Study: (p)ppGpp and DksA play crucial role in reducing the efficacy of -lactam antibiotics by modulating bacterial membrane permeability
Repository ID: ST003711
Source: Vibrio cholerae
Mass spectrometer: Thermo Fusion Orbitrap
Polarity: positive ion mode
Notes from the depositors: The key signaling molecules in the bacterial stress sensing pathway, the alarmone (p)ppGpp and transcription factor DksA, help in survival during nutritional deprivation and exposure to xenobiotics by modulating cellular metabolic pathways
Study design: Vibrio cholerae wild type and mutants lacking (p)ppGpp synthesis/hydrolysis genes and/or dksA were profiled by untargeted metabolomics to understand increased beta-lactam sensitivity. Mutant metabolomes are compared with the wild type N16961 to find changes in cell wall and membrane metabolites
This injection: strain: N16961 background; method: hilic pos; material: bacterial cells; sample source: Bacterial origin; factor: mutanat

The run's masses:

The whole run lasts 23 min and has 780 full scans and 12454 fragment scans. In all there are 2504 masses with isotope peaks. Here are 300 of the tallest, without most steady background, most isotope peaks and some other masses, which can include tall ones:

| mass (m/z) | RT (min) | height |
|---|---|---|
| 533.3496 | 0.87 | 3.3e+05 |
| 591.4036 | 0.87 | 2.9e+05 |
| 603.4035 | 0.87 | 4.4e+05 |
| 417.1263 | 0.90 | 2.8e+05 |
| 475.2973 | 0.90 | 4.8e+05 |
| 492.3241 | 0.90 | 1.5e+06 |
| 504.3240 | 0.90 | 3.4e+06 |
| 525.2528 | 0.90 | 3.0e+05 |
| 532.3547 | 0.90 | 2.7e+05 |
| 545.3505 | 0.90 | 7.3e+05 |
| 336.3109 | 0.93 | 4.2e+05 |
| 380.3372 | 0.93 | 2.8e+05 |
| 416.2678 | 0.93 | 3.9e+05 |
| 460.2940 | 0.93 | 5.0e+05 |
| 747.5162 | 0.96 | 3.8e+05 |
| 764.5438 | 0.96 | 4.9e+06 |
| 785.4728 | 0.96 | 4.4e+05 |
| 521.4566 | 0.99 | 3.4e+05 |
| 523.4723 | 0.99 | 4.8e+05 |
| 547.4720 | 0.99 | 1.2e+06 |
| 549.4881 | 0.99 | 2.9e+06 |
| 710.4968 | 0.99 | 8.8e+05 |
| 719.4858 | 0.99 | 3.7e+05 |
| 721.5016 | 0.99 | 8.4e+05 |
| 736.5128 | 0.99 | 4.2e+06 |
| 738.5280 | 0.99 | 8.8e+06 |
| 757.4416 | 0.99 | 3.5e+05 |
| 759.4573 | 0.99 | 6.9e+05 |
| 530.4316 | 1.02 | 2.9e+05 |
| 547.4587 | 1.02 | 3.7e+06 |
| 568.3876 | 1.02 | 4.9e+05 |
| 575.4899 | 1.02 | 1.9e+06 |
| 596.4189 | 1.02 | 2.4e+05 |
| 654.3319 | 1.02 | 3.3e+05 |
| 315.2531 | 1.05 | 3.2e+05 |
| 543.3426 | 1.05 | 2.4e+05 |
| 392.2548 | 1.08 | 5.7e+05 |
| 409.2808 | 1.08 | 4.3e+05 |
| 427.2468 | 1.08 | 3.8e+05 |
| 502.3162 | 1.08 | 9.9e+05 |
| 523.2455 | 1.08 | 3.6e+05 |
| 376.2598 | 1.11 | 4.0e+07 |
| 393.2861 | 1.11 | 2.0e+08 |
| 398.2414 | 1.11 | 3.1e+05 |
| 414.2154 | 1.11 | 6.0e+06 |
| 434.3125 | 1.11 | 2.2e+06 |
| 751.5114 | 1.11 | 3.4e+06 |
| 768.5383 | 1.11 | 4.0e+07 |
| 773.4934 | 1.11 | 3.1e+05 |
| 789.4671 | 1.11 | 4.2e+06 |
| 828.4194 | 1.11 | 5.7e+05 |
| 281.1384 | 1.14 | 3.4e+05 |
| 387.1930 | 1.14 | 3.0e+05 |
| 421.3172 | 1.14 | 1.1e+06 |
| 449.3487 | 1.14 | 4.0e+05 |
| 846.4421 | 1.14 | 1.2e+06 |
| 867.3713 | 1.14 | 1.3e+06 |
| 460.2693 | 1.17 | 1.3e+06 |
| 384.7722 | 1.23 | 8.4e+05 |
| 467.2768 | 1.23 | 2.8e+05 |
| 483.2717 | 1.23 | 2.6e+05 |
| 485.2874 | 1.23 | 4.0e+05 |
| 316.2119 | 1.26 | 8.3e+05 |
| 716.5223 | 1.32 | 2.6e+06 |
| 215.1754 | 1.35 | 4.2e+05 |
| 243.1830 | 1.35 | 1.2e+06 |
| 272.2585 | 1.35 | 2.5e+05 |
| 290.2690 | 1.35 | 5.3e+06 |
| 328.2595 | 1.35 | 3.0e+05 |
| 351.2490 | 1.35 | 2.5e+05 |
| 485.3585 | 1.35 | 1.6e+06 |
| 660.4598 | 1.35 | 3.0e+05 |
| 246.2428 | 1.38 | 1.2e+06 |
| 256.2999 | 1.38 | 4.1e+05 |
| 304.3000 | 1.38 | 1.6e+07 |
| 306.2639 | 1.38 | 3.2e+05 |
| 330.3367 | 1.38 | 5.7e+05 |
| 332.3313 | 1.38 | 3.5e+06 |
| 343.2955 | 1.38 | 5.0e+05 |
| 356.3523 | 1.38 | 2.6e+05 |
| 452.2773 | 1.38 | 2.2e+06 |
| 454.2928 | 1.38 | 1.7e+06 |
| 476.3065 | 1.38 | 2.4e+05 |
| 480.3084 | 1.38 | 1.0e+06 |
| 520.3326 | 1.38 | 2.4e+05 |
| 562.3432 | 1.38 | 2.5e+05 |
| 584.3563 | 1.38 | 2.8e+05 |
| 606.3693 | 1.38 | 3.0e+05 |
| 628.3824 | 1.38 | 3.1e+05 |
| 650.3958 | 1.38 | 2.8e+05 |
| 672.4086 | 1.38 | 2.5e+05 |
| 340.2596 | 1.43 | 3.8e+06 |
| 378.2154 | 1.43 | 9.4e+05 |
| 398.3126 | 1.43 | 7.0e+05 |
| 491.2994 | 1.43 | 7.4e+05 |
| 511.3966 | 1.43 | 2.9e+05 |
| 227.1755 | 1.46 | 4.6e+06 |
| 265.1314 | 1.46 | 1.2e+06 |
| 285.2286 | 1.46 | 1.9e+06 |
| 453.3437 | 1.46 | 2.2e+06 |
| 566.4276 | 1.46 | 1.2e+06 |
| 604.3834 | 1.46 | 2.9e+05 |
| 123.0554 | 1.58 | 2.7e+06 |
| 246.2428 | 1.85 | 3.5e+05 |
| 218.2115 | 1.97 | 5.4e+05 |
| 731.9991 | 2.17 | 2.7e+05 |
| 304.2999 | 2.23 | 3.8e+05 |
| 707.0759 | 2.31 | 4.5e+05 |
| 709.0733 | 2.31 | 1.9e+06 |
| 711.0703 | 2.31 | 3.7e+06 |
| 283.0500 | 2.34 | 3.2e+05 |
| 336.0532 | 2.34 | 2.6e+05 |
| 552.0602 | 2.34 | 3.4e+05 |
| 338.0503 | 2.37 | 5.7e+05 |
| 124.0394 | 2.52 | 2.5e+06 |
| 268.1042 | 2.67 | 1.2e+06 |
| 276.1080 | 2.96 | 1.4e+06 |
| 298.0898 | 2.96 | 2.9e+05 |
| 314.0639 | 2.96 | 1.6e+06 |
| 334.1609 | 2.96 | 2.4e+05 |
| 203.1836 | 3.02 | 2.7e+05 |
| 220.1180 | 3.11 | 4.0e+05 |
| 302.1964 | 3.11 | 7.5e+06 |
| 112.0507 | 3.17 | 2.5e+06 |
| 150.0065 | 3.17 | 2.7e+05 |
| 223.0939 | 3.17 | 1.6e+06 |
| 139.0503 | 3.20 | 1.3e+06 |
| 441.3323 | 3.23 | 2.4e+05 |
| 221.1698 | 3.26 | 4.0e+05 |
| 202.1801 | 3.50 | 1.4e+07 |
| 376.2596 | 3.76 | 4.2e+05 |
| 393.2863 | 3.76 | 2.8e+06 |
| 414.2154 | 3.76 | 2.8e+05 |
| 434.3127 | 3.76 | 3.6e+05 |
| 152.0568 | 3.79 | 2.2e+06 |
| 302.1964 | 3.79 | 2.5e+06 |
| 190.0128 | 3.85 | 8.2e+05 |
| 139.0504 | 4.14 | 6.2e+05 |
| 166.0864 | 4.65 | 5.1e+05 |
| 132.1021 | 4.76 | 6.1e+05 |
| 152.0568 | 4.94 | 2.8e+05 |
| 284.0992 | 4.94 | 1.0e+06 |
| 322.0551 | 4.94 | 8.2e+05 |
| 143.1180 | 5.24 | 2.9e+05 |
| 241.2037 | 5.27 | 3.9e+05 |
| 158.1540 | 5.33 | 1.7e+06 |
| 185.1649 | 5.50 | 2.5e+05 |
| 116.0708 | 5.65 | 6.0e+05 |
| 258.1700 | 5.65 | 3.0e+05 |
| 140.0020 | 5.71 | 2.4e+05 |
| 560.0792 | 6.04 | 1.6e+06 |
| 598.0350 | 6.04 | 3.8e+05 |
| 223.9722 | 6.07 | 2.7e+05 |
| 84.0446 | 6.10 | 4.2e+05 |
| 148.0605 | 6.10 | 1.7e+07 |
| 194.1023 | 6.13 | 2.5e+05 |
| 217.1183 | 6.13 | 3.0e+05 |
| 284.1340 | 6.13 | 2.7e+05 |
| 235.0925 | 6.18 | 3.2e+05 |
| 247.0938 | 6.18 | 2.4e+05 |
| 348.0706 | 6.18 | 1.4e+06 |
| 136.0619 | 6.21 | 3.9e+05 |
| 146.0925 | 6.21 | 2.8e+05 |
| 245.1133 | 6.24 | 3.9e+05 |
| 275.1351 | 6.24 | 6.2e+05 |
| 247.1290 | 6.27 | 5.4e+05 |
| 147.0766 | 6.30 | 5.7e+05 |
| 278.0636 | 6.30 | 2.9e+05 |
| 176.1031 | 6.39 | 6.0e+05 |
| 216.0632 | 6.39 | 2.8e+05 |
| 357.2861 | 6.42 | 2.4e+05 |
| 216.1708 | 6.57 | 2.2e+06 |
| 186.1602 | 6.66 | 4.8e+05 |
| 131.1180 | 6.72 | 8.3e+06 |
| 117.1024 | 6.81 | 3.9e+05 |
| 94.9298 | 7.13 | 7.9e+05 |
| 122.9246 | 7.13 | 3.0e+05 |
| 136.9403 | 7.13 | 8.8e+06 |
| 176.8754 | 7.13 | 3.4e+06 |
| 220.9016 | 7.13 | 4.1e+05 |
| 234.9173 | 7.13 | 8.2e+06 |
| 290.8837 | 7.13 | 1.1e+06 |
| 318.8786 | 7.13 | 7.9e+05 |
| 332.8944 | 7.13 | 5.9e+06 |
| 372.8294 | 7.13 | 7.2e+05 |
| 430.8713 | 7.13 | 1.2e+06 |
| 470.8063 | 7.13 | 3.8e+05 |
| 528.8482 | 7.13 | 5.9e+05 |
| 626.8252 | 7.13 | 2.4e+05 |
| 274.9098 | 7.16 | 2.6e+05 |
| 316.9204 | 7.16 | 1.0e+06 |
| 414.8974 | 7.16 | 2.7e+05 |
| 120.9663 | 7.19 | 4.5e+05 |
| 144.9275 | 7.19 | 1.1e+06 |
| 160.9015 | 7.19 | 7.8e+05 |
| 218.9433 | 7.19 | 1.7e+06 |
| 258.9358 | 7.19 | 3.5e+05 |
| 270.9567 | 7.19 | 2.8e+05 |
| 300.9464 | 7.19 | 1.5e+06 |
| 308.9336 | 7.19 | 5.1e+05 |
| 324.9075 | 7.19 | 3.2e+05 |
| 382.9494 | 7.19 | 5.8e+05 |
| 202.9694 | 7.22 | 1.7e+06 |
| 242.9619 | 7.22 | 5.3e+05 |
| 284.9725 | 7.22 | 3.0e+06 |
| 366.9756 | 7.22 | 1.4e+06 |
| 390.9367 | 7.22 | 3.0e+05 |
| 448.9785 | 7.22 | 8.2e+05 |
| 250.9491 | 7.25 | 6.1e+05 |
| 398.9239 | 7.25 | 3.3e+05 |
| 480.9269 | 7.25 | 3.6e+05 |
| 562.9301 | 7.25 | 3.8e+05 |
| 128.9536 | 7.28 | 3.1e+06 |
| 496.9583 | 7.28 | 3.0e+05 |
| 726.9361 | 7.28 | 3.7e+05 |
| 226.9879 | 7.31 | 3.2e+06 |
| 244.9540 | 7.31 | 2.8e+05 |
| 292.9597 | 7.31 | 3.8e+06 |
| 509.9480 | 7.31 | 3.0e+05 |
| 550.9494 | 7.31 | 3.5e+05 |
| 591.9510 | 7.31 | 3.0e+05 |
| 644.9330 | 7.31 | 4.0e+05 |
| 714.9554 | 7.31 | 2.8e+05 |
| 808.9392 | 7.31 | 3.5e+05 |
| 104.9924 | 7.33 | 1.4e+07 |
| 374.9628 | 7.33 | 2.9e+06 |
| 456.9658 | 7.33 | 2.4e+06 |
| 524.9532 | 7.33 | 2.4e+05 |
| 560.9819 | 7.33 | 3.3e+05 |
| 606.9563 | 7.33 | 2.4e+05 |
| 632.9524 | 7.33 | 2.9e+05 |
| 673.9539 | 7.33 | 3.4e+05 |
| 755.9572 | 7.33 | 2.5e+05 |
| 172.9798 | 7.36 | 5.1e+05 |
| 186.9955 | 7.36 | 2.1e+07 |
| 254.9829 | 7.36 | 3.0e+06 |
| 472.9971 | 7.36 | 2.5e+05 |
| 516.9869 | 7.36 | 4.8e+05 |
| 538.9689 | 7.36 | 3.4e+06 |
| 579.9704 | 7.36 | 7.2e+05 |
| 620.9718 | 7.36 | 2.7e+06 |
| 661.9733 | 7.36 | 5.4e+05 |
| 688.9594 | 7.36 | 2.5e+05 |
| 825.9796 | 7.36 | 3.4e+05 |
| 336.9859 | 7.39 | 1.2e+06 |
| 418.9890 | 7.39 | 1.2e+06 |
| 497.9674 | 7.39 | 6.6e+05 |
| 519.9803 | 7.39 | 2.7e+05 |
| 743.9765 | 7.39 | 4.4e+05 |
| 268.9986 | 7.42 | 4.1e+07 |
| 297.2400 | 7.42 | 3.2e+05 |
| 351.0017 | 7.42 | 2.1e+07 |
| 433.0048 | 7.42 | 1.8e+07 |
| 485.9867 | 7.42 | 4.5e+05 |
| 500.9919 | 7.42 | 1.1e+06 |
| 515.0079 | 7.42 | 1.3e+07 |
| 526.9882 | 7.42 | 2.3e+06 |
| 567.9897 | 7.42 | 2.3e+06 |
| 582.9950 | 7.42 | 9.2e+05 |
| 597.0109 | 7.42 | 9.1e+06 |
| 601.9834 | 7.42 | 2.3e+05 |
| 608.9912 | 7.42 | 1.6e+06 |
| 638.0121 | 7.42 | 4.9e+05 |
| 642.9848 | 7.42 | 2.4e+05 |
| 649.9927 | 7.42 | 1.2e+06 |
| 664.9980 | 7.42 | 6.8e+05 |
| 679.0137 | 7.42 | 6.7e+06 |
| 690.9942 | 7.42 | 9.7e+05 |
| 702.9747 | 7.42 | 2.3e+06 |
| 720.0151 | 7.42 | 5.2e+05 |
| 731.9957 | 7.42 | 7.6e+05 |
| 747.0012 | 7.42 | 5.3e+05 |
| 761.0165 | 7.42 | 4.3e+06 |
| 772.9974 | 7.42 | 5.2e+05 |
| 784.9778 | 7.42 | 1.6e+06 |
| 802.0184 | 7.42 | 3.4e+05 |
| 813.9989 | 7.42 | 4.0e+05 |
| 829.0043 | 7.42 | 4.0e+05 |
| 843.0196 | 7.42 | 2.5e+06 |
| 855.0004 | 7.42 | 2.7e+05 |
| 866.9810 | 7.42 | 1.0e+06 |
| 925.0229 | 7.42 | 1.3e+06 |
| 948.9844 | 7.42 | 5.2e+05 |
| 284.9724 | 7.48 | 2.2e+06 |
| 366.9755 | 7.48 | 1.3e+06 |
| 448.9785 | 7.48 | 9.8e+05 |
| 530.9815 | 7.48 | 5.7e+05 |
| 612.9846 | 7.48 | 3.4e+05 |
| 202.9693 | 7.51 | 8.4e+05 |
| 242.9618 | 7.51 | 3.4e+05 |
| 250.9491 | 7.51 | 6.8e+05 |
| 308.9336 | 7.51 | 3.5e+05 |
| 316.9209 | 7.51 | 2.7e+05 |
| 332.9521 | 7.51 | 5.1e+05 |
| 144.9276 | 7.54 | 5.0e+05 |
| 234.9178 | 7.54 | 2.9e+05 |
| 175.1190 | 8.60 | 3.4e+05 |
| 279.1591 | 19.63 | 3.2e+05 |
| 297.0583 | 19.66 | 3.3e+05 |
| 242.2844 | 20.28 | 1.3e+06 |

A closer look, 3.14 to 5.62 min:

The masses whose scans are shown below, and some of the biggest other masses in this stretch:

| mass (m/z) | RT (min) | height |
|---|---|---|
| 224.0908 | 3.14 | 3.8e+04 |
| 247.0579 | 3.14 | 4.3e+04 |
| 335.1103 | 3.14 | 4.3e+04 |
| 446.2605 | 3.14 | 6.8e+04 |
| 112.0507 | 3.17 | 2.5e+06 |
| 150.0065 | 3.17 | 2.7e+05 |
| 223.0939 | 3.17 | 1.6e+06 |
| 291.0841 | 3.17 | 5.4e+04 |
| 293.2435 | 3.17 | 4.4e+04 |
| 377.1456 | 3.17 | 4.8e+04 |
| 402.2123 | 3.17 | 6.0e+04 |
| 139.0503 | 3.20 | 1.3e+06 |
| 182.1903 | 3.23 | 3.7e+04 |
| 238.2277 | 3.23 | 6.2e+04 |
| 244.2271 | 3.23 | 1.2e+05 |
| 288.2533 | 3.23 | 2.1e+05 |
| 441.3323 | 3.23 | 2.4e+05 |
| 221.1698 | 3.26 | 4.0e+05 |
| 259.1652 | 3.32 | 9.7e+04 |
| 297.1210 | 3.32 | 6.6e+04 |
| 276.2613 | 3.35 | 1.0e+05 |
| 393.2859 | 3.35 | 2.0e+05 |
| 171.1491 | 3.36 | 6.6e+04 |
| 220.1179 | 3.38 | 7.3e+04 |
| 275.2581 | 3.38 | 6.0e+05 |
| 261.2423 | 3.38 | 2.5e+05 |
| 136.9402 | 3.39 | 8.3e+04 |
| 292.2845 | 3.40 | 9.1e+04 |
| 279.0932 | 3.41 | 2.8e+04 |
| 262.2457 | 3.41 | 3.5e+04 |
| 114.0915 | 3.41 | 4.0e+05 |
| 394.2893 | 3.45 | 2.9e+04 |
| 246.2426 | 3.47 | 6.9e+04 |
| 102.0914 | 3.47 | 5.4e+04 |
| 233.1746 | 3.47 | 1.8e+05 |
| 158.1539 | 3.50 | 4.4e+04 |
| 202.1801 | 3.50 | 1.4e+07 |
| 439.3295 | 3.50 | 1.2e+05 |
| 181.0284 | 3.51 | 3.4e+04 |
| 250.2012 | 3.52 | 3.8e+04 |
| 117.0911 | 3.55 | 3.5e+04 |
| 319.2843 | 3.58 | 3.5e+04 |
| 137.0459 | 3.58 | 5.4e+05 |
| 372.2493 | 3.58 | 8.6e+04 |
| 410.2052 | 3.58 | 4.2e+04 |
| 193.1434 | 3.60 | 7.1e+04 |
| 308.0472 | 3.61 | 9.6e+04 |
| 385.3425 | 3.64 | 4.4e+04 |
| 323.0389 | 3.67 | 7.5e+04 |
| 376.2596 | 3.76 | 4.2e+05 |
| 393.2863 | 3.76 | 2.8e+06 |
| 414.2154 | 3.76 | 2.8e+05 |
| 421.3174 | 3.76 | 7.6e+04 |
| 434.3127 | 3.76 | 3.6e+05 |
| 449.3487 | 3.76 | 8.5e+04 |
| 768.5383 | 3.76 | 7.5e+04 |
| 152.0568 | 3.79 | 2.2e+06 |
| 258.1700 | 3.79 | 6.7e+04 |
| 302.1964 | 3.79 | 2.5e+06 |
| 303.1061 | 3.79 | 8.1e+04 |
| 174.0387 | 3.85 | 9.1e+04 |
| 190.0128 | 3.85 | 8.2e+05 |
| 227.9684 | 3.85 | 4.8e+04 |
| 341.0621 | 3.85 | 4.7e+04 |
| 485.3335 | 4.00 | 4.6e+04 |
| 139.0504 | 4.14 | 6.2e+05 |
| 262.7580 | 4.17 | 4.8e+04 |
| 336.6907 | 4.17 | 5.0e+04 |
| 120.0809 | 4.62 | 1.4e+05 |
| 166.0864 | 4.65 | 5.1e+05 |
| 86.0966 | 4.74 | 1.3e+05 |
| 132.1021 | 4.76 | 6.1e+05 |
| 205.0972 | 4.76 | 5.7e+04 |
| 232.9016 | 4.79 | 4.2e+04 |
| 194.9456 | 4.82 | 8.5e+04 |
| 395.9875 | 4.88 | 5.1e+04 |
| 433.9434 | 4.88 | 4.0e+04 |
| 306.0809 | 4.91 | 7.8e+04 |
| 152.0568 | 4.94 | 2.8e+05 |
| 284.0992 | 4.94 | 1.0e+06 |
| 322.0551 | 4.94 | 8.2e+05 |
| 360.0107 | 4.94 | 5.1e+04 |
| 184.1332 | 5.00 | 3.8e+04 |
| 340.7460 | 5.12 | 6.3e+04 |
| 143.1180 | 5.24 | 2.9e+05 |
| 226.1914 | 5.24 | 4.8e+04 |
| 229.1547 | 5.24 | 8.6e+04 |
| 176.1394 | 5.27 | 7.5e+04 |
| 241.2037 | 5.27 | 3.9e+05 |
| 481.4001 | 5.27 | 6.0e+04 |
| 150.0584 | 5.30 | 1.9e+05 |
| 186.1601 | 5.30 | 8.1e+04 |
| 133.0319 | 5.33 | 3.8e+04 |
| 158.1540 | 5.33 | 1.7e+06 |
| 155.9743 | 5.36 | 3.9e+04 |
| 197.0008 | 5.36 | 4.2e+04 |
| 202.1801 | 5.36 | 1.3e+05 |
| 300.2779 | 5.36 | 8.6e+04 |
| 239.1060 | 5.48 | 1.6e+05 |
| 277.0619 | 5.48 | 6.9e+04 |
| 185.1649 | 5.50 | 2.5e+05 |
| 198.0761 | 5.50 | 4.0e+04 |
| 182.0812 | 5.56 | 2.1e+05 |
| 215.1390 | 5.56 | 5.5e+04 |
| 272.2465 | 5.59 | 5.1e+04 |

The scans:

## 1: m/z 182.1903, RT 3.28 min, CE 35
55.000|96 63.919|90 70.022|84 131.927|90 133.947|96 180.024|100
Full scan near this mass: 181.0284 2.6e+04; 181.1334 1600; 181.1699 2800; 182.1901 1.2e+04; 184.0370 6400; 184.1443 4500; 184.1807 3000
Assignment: Best ion formula, uncertain: C12H24N+. Some main peaks are unassigned, so the spectrum may be mixed.

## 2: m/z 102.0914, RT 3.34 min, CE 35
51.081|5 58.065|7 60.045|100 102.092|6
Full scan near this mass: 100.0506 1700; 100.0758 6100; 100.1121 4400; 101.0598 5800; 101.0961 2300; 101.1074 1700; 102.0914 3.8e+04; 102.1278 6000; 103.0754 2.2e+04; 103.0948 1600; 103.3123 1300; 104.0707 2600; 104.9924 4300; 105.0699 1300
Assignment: The ion is C5H12NO+. Possibly formed in the source. Estimated probability 1.00.
Peak assignments: 102.092: C5H12NO+ (precursor); 60.045: C2H6NO+; 58.065: C3H8N+

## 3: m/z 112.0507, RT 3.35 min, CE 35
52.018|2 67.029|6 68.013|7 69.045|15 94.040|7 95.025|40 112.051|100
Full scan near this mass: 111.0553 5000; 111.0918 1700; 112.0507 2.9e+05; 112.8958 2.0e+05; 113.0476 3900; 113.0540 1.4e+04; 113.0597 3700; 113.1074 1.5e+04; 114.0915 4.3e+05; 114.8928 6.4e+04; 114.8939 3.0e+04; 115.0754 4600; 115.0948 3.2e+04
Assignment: C4H5N3O, seen as [M+H]+. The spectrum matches Cytosine, N=c1ccnc(O)[nH]1 (MSI level 2). Isomers are not excluded.
Peak assignments: 112.051: C4H6N3O+ (precursor); 95.025: C4H3N2O+; 94.040: C4H4N3+; 69.045: C3H5N2+; 68.013: C3H2NO+; 67.029: C3H3N2+; 52.018: C3H2N+

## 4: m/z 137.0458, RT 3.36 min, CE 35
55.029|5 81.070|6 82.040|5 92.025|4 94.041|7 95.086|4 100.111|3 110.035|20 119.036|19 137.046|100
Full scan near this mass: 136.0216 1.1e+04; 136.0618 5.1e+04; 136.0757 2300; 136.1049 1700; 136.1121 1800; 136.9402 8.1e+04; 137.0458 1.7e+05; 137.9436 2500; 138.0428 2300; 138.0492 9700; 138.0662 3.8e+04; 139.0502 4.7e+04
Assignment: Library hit: Hypoxanthine; C5H4N4O; [M+H]+; O=c1[nH]cnc2[nH]cnc12.
Peak assignments: 137.046: C5H5N4O+ (precursor); 119.036: C5H3N4+; 110.035: C4H4N3O+; 94.041: C4H4N3+; 92.025: C4H2N3+; 82.040: C3H4N3+; 55.029: C2H3N2+

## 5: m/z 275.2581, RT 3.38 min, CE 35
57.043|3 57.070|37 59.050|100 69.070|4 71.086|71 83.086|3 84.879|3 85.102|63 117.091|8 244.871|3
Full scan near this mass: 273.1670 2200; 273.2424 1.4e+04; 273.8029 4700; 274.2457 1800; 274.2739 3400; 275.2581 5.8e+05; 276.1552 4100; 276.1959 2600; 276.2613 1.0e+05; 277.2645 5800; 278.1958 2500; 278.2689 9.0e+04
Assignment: C16H35O3+; most likely C16H34O3 as [M+H]+. No structure assigned. Estimated probability 0.99.
Peak assignments: 117.091: C6H13O2+; 85.102: C6H13+; 71.086: C5H11+; 59.050: C3H7O+; 57.070: C4H9+
Possible structures for C16H34O3 [M+H]+ (probability): 1-(1-decoxypropan-2-yloxy)propan-2-ol, CCCCCCCCCCOCC(C)OCC(C)O 0.11; CC(C)CCCC(C)CCOCC(C)OCC(C)O (in silico) 0.08; not listed 0.81

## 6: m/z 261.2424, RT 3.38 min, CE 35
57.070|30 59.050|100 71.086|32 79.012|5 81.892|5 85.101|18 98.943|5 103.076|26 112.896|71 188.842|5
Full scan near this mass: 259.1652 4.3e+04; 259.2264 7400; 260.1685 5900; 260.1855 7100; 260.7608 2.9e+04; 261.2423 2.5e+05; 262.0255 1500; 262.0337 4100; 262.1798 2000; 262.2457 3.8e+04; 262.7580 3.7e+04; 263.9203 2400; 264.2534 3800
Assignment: C15H33O3+; most likely C15H32O3 as [M+H]+. No structure assigned. Estimated probability 0.96.
Peak assignments: 103.076: C5H11O2+; 85.101: C6H13+; 71.086: C5H11+; 59.050: C3H7O+; 57.070: C4H9+
Possible structures for C15H32O3 [M+H]+ (probability): 1-[2-(2-methoxyethoxy)ethoxy]decane, CCCCCCCCCCOCCOCCOC 0.45; not listed 0.55

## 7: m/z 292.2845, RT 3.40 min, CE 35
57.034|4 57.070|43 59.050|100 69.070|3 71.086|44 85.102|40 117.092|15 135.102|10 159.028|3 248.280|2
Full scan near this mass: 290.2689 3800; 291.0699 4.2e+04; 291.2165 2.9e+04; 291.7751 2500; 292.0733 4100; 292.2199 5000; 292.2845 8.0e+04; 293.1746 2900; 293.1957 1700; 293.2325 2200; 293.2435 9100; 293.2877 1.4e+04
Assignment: C16H38NO3+; most likely C16H34O3 as [M+NH4]+. No structure assigned. Estimated probability 0.95.
Peak assignments: 135.102: C6H15O3+; 117.092: C6H13O2+; 85.102: C6H13+; 71.086: C5H11+; 59.050: C3H7O+; 57.070: C4H9+

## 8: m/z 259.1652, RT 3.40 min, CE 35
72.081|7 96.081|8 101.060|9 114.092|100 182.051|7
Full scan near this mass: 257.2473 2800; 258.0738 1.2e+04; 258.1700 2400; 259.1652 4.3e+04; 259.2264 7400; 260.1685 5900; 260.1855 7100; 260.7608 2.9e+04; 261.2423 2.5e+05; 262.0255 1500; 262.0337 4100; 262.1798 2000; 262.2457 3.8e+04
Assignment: The ion is C12H23N2O4+. Estimated probability 0.96.
Peak assignments: 114.092: C6H12NO+; 101.060: C5H9O2+; 96.081: C6H10N+; 72.081: C4H10N+
Possible structures for C12H22N2O4 [M+H]+ (probability): CC(C)C(COC(=O)C(NC=O)C(C)C)NC=O 0.04; COC(=O)CCCNC(=O)CN1CCCC(O)C1 0.03; CC(=O)NCCCCNC(=O)CCCCC(=O)O (in silico) 0.03; not listed 0.90

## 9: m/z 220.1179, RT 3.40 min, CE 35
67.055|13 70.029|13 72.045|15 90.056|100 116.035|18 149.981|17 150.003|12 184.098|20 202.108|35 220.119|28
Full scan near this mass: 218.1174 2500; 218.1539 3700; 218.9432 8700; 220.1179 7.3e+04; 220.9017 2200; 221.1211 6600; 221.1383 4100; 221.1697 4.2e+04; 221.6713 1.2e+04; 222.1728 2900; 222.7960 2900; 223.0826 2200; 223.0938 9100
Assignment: C9H17NO5, [M+H]+: pantothenic acid or an isomer (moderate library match). CC(C)(CO)C(O)C(=O)NCCC(=O)O.
Peak assignments: 220.119: C9H18NO5+ (precursor); 202.108: C9H16NO4+; 184.098: C9H14NO3+; 116.035: C4H6NO3+; 90.056: C3H8NO2+; 72.045: C3H6NO+

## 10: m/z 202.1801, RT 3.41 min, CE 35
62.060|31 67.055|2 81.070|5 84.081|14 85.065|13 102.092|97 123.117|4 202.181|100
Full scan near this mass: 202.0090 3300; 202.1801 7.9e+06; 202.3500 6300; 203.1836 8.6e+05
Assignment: Level 2: 4-Hydroxy-1-(2-hydroxyethyl)-2,2,6,6-tetramethylpiperidine | C11H23NO2 | [M+H]+ | C1C(O)CC(C)(C)N(CCO)C1(C)C.
Peak assignments: 202.181: C11H24NO2+ (precursor); 123.117: C9H15+; 102.092: C5H12NO+; 85.065: C5H9O+; 84.081: C5H10N+ tetrahydropyridinium (piperidine type); 81.070: C6H9+; 67.055: C5H7+; 62.060: C2H8NO+

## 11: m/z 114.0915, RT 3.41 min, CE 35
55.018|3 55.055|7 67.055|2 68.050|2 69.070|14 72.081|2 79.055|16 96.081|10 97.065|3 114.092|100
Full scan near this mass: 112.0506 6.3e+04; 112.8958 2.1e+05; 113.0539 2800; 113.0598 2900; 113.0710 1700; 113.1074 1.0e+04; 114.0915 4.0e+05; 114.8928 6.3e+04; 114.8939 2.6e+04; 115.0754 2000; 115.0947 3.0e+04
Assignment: The ion is C6H12NO+. Estimated probability 1.00.
Peak assignments: 114.092: C6H12NO+ (precursor); 97.065: C6H9O+; 96.081: C6H10N+; 79.055: C6H7+; 72.081: C4H10N+; 69.070: C5H9+; 68.050: C4H6N+; 67.055: C5H7+; 55.055: C4H7+; 55.018: C3H3O+

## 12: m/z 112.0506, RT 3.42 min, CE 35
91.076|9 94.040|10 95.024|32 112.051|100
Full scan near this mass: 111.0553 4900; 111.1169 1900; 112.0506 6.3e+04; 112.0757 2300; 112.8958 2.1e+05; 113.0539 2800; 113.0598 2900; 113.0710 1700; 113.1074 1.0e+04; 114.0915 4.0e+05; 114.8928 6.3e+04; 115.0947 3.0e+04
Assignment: C4H6N3O+; most likely C4H5N3O as [M+H]+. No structure assigned. Estimated probability 0.91.
Peak assignments: 112.051: C4H6N3O+ (precursor); 95.024: C4H3N2O+; 94.040: C4H4N3+
Possible structures for C4H5N3O [M+H]+ (probability): Cytosine, N=c1ccnc(O)[nH]1 0.37; 1H-pyrazole-3-carboxamide, NC(=O)c1cc[nH]n1 0.03; not listed 0.60

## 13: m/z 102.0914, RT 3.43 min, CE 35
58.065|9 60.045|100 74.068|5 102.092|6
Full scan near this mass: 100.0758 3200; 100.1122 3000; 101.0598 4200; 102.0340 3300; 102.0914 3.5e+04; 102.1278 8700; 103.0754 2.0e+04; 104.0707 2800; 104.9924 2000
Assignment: The ion is C5H12NO+. Possibly formed in the source. Estimated probability 1.00.
Peak assignments: 102.092: C5H12NO+ (precursor); 60.045: C2H6NO+; 58.065: C3H8N+

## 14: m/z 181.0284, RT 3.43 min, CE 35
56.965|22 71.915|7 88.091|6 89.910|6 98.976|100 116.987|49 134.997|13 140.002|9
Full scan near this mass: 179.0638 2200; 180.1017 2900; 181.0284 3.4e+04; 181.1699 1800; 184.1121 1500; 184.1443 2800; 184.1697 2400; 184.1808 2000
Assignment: Likely inorganic or metal-containing ion. Estimated probability 0.80.

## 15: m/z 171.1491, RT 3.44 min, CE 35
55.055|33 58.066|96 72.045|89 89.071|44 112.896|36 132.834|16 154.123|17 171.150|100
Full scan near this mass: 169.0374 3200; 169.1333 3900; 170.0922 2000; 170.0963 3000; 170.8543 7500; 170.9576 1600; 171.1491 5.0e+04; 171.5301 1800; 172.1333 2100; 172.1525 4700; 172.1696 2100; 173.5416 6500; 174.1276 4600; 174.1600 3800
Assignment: C9H19N2O+; most likely C9H18N2O as [M+H]+. No structure assigned. Estimated probability 0.89.
Peak assignments: 171.150: C9H19N2O+ (precursor); 154.123: C9H16NO+; 89.071: C3H9N2O+; 72.045: C3H6NO+; 58.066: C3H8N+; 55.055: C4H7+

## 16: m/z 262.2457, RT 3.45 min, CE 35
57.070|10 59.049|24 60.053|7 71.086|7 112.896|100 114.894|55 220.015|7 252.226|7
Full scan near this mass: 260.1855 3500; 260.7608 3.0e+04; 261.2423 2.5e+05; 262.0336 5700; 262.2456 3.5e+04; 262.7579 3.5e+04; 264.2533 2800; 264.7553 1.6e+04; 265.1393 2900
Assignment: The ion is C15H33O3+. The selected precursor is its M+1 isotope peak. The spectrum may be mixed.

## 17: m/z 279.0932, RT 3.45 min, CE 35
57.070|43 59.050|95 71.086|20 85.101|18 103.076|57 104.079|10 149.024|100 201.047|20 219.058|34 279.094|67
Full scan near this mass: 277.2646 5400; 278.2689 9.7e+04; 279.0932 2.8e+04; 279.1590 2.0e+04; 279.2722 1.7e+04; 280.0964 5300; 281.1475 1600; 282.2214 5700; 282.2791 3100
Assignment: Best ion formula, uncertain: C18H16OP+. The spectrum may be mixed.

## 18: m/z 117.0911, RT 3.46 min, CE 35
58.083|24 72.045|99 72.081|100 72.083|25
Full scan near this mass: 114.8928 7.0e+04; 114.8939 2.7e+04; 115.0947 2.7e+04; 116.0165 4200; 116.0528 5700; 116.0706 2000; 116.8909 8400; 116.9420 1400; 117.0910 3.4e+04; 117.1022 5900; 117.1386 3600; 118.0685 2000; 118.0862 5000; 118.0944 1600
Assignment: Best ion formula, uncertain: C6H13O2+. Possibly formed in the source. Some main peaks are unassigned, so the spectrum may be mixed.

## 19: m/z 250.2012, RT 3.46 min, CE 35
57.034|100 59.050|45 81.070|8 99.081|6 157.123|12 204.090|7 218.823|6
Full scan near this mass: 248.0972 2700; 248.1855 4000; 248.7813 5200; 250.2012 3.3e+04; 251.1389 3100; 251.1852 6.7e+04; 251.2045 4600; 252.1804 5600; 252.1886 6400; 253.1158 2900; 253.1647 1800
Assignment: Best ion formula, uncertain: C12H28NO4+. Estimated probability 0.67.
Peak assignments: 157.123: C9H17O2+; 99.081: C6H11O+; 81.070: C6H9+; 59.050: C3H7O+; 57.034: C3H5O+

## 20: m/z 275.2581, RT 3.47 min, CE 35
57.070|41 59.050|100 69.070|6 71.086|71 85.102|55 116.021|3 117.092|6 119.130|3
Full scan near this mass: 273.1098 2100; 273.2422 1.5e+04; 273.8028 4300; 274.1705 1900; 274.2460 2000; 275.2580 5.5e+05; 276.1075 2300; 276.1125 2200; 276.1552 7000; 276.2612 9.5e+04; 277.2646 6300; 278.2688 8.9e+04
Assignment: C16H35O3+; most likely C16H34O3 as [M+H]+. No structure assigned. Estimated probability 0.99.
Peak assignments: 117.092: C6H13O2+; 85.102: C6H13+; 71.086: C5H11+; 69.070: C5H9+; 59.050: C3H7O+; 57.070: C4H9+
Possible structures for C16H34O3 [M+H]+ (probability): 1-(1-decoxypropan-2-yloxy)propan-2-ol, CCCCCCCCCCOCC(C)OCC(C)O 0.11; CC(C)CCCC(C)CCOCC(C)OCC(C)O (in silico) 0.08; not listed 0.81

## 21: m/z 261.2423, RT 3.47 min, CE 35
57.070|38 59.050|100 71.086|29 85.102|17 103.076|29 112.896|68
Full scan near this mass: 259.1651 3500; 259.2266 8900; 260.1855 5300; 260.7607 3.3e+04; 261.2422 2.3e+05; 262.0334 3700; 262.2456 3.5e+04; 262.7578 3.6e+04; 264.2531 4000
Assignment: C15H33O3+; most likely C15H32O3 as [M+H]+. No structure assigned. Estimated probability 0.97.
Peak assignments: 103.076: C5H11O2+; 85.102: C6H13+; 71.086: C5H11+; 59.050: C3H7O+; 57.070: C4H9+
Possible structures for C15H32O3 [M+H]+ (probability): 1-[2-(2-methoxyethoxy)ethoxy]decane, CCCCCCCCCCOCCOCCOC 0.45; not listed 0.55

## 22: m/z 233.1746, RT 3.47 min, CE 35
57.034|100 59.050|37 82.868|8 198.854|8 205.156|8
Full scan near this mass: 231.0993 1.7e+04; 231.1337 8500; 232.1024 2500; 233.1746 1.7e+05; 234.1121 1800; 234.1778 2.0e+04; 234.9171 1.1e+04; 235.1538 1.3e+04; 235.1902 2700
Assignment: The ion is C12H25O4+. Estimated probability 0.95.
Peak assignments: 59.050: C3H7O+; 57.034: C3H5O+
Possible structures (probability): Tetrapropylene glycol, CC(O)COC(C)COC(C)COC(C)CO as [M+H-H2O]+ 0.05; 3-[3-(3-prop-2-enoxypropoxy)propoxy]propan-1-ol, C=CCOCCCOCCCOCCCO as [M+H]+ 0.04; CC=COC(C)COCC(C)OCC(C)O as [M+H]+ (in silico) 0.04; not listed 0.87

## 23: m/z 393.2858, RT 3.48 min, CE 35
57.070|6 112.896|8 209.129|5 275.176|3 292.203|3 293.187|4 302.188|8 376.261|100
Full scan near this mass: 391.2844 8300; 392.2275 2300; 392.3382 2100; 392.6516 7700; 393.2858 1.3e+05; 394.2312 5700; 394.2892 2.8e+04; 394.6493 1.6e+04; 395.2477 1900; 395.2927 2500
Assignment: [M+NH4]+ of C21H33N3O3; a weak lead is CC(C)(C)C(=O)Nc1cc(NC(=O)C(C)(C)C)cc(NC(=O)C(C)(C)C)c1 or something close to it. Estimated probability 0.51.
Peak assignments: 376.261: C21H34N3O3+; 293.187: C16H25N2O3+; 209.129: C11H17N2O2+; 57.070: C4H9+
Possible structures for C21H33N3O3 [M+NH4]+ (probability): CC(C)(C)C(=O)Nc1cc(NC(=O)C(C)(C)C)cc(NC(=O)C(C)(C)C)c1 0.36; not listed 0.64

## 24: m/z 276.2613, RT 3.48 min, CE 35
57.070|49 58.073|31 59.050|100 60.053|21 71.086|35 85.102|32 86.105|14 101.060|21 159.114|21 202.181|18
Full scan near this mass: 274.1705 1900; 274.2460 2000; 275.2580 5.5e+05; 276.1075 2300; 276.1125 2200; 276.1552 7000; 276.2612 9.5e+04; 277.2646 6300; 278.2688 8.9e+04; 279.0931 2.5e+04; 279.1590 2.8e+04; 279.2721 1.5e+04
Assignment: C16H35O3+; most likely C16H34O3 as [M+H]+. No structure assigned. The selected precursor is its M+1 isotope peak. Estimated probability 0.87.

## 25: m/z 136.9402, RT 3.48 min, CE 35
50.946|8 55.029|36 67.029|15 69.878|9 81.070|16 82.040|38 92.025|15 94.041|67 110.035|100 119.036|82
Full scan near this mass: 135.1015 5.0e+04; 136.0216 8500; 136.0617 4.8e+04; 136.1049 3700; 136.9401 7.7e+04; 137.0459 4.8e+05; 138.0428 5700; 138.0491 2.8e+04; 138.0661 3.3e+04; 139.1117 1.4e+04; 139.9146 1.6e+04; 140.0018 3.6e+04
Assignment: Unknown. The spectrum may be mixed.

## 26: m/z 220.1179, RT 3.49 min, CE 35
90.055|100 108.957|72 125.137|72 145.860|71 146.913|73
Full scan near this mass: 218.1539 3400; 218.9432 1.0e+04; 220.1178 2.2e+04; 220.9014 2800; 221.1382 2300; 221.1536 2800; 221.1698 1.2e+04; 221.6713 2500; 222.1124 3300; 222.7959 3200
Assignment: C9H18NO5+; most likely C9H17NO5 as [M+H]+. No structure assigned. Some main peaks are unassigned, so the spectrum may be mixed.

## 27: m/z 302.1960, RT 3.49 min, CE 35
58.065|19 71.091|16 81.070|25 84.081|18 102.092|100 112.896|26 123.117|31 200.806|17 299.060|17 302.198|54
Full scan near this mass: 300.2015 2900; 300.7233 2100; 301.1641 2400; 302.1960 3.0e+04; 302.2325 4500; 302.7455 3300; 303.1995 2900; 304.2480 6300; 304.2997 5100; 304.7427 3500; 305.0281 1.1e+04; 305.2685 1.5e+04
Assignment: Best ion formula, uncertain: C15H28NO5+. Estimated probability 0.61.
Peak assignments: 302.198: C15H28NO5+ (precursor); 123.117: C9H15+; 102.092: C5H12NO+; 84.081: C5H10N+; 81.070: C6H9+; 58.065: C3H8N+
Possible structures for C15H27NO5 [M+H]+ (probability): CC1(C)CC(OC(=O)CCC(=O)O)CC(C)(C)N1CCO 0.13; not listed 0.87

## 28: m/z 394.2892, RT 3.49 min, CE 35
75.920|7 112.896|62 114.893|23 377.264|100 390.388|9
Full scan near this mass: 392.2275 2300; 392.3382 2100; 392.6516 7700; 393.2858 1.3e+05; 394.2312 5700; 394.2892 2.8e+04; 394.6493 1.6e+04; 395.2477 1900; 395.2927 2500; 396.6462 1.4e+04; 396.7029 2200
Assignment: Best ion formula, uncertain: C21H37N4O3+. The selected precursor is its M+1 isotope peak.

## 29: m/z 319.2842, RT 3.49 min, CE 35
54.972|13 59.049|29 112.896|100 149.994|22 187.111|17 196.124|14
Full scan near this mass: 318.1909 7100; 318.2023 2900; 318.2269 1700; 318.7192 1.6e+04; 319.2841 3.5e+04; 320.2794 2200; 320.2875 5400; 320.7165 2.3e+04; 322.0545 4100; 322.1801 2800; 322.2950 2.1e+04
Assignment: Best ion formula, uncertain: C18H39O4+. Another ion of the same compound would help confirm this. Some main peaks are unassigned, so the spectrum may be mixed.

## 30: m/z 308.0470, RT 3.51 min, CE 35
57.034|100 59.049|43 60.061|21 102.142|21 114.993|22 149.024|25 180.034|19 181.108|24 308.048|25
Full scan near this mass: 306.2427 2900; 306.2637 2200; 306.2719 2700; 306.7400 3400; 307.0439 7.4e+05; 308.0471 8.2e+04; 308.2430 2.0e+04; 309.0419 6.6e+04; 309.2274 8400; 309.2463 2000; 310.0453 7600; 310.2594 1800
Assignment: No confident match or formula.

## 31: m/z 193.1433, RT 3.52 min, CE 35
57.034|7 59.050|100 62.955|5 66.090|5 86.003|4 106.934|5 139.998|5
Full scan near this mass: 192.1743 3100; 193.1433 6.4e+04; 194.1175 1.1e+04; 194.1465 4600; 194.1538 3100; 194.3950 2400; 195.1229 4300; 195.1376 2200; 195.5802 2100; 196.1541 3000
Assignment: Best ion formula, uncertain: C9H21O4+. Estimated probability 0.85.
Peak assignments: 59.050: C3H7O+; 57.034: C3H5O+
Possible structures for C9H20O4 [M+H]+ (probability): 2-[2-(2-hydroxypropoxy)propoxy]propan-1-ol, CC(O)COC(C)COC(C)CO 0.20; CC(CO)OCCCOCCCO (in silico) 0.04; CCOCCC(OCC)OCCO (in silico) 0.03; not listed 0.73

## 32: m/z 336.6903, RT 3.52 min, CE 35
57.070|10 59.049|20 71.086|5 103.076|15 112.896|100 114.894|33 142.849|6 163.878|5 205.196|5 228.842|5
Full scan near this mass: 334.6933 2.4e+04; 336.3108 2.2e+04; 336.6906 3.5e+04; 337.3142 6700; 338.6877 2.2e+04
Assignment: Likely inorganic or metal-containing ion. Estimated probability 0.80.

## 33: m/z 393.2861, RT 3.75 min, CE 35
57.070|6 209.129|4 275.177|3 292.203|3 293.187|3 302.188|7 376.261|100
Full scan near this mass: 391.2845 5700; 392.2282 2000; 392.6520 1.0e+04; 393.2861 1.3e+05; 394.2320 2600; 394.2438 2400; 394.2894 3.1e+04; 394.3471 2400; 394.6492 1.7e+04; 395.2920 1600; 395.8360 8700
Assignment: [M+NH4]+ of C21H33N3O3; best candidate, uncertain: CC(C)(C)C(=O)Nc1cc(NC(=O)C(C)(C)C)cc(NC(=O)C(C)(C)C)c1. Estimated probability 0.66.
Peak assignments: 376.261: C21H34N3O3+; 57.070: C4H9+
Possible structures for C21H33N3O3 [M+NH4]+ (probability): CC(C)(C)C(=O)Nc1cc(NC(=O)C(C)(C)C)cc(NC(=O)C(C)(C)C)c1 0.66; N-[3,5-bis(2-methylbutanoylamino)phenyl]-2-methylbutanamide, CCC(C)C(=O)Nc1cc(NC(=O)C(C)CC)cc(NC(=O)C(C)CC)c1 0.05; not listed 0.29

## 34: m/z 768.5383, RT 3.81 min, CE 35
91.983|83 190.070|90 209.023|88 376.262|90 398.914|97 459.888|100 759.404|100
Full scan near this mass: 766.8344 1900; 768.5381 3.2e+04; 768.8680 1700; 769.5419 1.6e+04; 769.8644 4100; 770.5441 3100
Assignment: Comes out with scan 33, and the two masses fit one molecule, C21H33N3O3, as [M+NH4]+ there and [2M+NH4]+ here. The ion is then C42H70N7O6+.

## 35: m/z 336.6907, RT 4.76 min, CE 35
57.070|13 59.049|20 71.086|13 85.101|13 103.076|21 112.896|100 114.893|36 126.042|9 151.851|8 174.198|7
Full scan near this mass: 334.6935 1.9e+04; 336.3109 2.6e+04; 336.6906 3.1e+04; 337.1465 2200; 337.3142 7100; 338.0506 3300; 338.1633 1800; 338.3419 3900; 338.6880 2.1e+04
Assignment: Likely inorganic or metal-containing ion. Estimated probability 0.80. The spectrum may be mixed.

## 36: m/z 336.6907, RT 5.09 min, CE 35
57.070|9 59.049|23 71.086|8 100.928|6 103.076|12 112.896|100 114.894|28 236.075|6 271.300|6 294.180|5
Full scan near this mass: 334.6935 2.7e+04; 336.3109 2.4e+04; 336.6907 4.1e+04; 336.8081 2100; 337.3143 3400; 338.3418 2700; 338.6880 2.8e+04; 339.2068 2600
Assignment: Likely inorganic or metal-containing ion. Estimated probability 0.80.

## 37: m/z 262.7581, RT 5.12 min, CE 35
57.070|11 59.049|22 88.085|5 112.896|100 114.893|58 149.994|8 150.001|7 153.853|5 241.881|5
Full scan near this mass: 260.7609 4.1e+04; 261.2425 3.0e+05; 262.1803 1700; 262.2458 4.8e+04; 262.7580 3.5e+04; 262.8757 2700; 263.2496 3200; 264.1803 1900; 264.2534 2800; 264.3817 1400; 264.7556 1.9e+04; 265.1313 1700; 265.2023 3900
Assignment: Unassigned. The spectrum may be mixed.

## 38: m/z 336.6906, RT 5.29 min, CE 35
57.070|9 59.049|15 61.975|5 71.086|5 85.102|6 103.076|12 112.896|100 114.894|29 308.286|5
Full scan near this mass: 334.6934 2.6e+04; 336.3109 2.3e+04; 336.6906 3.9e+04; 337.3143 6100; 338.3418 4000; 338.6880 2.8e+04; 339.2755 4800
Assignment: Likely inorganic or metal-containing ion. Estimated probability 0.80.

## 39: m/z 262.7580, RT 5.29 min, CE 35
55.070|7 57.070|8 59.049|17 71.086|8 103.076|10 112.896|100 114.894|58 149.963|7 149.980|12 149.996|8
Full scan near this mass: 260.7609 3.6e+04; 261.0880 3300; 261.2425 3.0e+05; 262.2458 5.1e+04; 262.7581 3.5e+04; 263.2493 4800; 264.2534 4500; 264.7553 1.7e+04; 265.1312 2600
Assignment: Unknown. The spectrum may be mixed.

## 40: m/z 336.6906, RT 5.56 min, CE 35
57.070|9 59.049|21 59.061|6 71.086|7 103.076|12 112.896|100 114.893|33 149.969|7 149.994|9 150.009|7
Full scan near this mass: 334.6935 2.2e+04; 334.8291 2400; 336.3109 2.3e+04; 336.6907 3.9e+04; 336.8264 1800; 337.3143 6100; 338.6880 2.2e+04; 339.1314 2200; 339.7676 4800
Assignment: Likely inorganic or metal-containing ion. Estimated probability 0.80.

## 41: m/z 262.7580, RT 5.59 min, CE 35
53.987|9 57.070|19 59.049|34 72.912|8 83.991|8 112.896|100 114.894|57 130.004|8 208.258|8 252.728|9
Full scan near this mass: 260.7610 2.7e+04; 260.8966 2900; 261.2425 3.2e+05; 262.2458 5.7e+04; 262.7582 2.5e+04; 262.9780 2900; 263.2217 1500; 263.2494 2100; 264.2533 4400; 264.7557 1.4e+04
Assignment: Unknown. The spectrum may be mixed.

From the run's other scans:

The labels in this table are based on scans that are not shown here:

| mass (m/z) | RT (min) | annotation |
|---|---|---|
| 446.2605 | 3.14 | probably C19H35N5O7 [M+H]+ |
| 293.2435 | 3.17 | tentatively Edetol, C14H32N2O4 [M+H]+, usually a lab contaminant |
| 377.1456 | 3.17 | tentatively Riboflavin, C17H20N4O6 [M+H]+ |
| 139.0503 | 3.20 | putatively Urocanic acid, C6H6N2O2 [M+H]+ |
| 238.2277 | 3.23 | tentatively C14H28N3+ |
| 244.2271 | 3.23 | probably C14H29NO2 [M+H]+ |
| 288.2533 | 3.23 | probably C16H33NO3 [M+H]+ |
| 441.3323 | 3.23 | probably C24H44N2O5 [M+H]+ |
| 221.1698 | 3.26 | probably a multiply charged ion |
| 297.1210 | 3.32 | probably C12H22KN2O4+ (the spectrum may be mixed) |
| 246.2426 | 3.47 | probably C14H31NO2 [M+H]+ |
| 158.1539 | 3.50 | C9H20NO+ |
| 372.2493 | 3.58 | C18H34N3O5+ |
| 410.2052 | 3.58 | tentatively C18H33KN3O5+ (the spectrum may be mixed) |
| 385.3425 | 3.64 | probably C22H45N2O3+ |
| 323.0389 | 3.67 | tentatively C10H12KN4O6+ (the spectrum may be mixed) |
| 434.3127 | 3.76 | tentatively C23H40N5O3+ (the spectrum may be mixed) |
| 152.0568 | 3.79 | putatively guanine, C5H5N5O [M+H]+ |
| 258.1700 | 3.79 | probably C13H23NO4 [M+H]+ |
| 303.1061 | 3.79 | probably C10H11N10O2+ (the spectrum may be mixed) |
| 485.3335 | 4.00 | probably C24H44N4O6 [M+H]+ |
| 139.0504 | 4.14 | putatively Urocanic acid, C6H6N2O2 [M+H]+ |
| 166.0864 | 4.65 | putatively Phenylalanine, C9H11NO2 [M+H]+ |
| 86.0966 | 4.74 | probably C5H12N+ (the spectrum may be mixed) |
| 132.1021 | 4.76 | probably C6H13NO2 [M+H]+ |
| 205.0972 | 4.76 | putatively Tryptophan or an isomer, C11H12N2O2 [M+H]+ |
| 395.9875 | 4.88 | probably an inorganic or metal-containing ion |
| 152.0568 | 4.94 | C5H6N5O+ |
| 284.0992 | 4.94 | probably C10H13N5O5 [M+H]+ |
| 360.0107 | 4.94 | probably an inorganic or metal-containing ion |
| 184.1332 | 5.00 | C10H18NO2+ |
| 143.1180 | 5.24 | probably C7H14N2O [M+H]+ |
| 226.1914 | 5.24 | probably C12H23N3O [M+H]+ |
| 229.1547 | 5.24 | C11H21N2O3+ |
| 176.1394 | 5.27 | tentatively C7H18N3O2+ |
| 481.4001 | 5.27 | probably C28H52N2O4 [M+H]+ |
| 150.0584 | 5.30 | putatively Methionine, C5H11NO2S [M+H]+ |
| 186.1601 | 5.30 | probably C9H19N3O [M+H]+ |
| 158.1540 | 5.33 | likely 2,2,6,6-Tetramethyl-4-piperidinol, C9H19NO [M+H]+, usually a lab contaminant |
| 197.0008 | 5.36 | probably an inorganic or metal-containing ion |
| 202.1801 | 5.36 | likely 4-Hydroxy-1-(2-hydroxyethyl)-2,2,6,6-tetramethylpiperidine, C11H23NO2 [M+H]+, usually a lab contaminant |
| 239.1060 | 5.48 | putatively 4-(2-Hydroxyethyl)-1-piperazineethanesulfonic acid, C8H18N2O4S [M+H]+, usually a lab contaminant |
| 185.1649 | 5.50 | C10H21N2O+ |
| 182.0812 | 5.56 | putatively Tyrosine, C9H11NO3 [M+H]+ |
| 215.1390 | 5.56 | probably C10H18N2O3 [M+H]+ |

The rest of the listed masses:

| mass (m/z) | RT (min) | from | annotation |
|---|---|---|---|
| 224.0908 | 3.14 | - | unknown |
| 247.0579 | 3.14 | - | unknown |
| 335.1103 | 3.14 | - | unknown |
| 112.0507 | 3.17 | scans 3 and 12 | putatively Cytosine, C4H5N3O [M+H]+ |
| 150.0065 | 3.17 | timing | probably [M+K]+ of the molecule that gives 112.0507 (putatively Cytosine) |
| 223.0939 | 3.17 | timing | probably [2M+H]+ of the molecule that gives 112.0507 (putatively Cytosine) |
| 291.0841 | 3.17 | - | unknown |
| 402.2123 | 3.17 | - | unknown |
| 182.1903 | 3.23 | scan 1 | tentatively C12H24N+ (the spectrum may be mixed) |
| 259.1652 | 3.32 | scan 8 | C12H23N2O4+ |
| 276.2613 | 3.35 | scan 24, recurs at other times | perhaps an isotope peak of C16H35O3+ (perhaps background, or a peak's tail) |
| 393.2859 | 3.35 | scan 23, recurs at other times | tentatively CC(C)(C)C(=O)Nc1cc(NC(=O)C(C)(C)C)cc(NC(=O)C(C)(C)C)c1 or an isomer, C21H33N3O3 [M+NH4]+, usually a lab contaminant (perhaps background, or a peak's tail) |
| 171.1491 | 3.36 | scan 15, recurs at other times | probably C9H18N2O [M+H]+ (perhaps background, or a peak's tail) |
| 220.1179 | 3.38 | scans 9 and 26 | tentatively pantothenic acid or an isomer, C9H17NO5 [M+H]+ |
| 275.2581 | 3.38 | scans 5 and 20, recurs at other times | probably C16H34O3 [M+H]+ (perhaps background, or a peak's tail) |
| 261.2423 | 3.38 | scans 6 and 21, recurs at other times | probably C15H32O3 [M+H]+ (perhaps background, or a peak's tail) |
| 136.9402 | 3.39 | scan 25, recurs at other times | unknown (perhaps background, or a peak's tail) |
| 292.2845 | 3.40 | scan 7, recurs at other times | probably C16H34O3 [M+NH4]+ (perhaps background, or a peak's tail) |
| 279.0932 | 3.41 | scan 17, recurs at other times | tentatively C18H16OP+ (the spectrum may be mixed) (perhaps background, or a peak's tail) |
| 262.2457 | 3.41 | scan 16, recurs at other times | perhaps an isotope peak of C15H33O3+ (perhaps background, or a peak's tail) |
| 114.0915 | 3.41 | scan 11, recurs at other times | C6H12NO+ (perhaps background, or a peak's tail) |
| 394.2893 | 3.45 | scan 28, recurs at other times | perhaps an isotope peak of C21H37N4O3+ (perhaps background, or a peak's tail) |
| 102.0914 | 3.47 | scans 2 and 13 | C5H12NO+ |
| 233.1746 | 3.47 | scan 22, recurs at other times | C12H25O4+ (perhaps background, or a peak's tail) |
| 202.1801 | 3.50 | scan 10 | putatively 4-Hydroxy-1-(2-hydroxyethyl)-2,2,6,6-tetramethylpiperidine, C11H23NO2 [M+H]+, usually a lab contaminant |
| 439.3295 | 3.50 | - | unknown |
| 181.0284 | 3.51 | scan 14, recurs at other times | probably an inorganic or metal-containing ion (perhaps background, or a peak's tail) |
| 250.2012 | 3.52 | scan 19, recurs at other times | tentatively C12H28NO4+ (perhaps background, or a peak's tail) |
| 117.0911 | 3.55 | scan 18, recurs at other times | tentatively C6H13O2+ (the spectrum may be mixed) (perhaps background, or a peak's tail) |
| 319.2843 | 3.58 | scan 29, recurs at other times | tentatively C18H39O4+ (the spectrum may be mixed) (perhaps background, or a peak's tail) |
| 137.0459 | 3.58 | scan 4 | putatively Hypoxanthine, C5H4N4O [M+H]+ |
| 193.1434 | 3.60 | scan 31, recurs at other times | tentatively C9H21O4+ (perhaps background, or a peak's tail) |
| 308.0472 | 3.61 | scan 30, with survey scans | probably an isotope peak of 307.0440 |
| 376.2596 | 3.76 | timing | probably [M+H]+ of the molecule that gives 393.2863 (C21H33N3O3), usually a lab contaminant |
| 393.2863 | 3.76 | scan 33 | tentatively CC(C)(C)C(=O)Nc1cc(NC(=O)C(C)(C)C)cc(NC(=O)C(C)(C)C)c1, C21H33N3O3 [M+NH4]+, usually a lab contaminant |
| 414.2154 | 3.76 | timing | probably [M+K]+ of the molecule that gives 393.2863 (C21H33N3O3), usually a lab contaminant |
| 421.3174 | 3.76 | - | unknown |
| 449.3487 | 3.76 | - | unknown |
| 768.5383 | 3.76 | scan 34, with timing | probably [2M+NH4]+ of the molecule that gives 393.2863 (C21H33N3O3), usually a lab contaminant |
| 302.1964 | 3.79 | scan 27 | tentatively C15H28NO5+ |
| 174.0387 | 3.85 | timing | probably [M+Na]+ of the molecule that gives 152.0568 (putatively guanine) |
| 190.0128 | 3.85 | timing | probably [M+K]+ of the molecule that gives 152.0568 (putatively guanine) |
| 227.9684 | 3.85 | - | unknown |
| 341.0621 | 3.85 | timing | probably [2M+K]+ of the molecule that gives 152.0568 (putatively guanine) |
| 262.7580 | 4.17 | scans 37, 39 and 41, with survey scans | probably an isotope peak of 260.7609 |
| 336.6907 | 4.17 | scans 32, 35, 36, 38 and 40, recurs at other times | probably an inorganic or metal-containing ion (perhaps background, or a peak's tail) |
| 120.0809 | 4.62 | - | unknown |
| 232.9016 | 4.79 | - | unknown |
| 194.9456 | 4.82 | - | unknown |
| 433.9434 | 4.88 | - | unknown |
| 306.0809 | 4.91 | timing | probably [M+Na]+ of the molecule that gives 284.0992 (C10H13N5O5) |
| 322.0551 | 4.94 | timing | probably [M+K]+ of the molecule that gives 284.0992 (C10H13N5O5) |
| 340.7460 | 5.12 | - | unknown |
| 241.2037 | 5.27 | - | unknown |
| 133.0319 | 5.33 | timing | probably [M+H-NH3]+ of the molecule that gives 150.0584 (putatively Methionine) |
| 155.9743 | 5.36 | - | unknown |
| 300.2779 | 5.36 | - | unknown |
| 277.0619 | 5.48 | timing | probably [M+K]+ of the molecule that gives 239.1060 (C8H18N2O4S), usually a lab contaminant |
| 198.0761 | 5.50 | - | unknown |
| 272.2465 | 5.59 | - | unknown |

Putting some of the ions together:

- At 3.17 min, 3 masses probably come from one molecule, putatively Cytosine (C4H5N3O): 112.0507 [M+H]+, 150.0065 [M+K]+ and 223.0939 [2M+H]+.
- At 3.76 min, 4 masses probably come from one molecule, tentatively CC(C)(C)C(=O)Nc1cc(NC(=O)C(C)(C)C)cc(NC(=O)C(C)(C)C)c1 (C21H33N3O3), usually a lab contaminant: 393.2863 [M+NH4]+, 376.2596 [M+H]+, 414.2154 [M+K]+ and 768.5383 [2M+NH4]+.
- At 3.79 min, 4 masses probably come from one molecule, putatively guanine (C5H5N5O): 152.0568 [M+H]+, 174.0387 [M+Na]+, 190.0128 [M+K]+ and 341.0621 [2M+K]+.
- At 4.94 min, 3 masses probably come from one molecule, C10H13N5O5: 284.0992 [M+H]+, 306.0809 [M+Na]+ and 322.0551 [M+K]+.
- At 5.30 min, 2 masses probably come from one molecule, putatively Methionine (C5H11NO2S): 150.0584 [M+H]+ and 133.0319 [M+H-NH3]+.
- At 5.48 min, 2 masses probably come from one molecule, putatively 4-(2-Hydroxyethyl)-1-piperazineethanesulfonic acid (C8H18N2O4S), usually a lab contaminant: 239.1060 [M+H]+ and 277.0619 [M+K]+.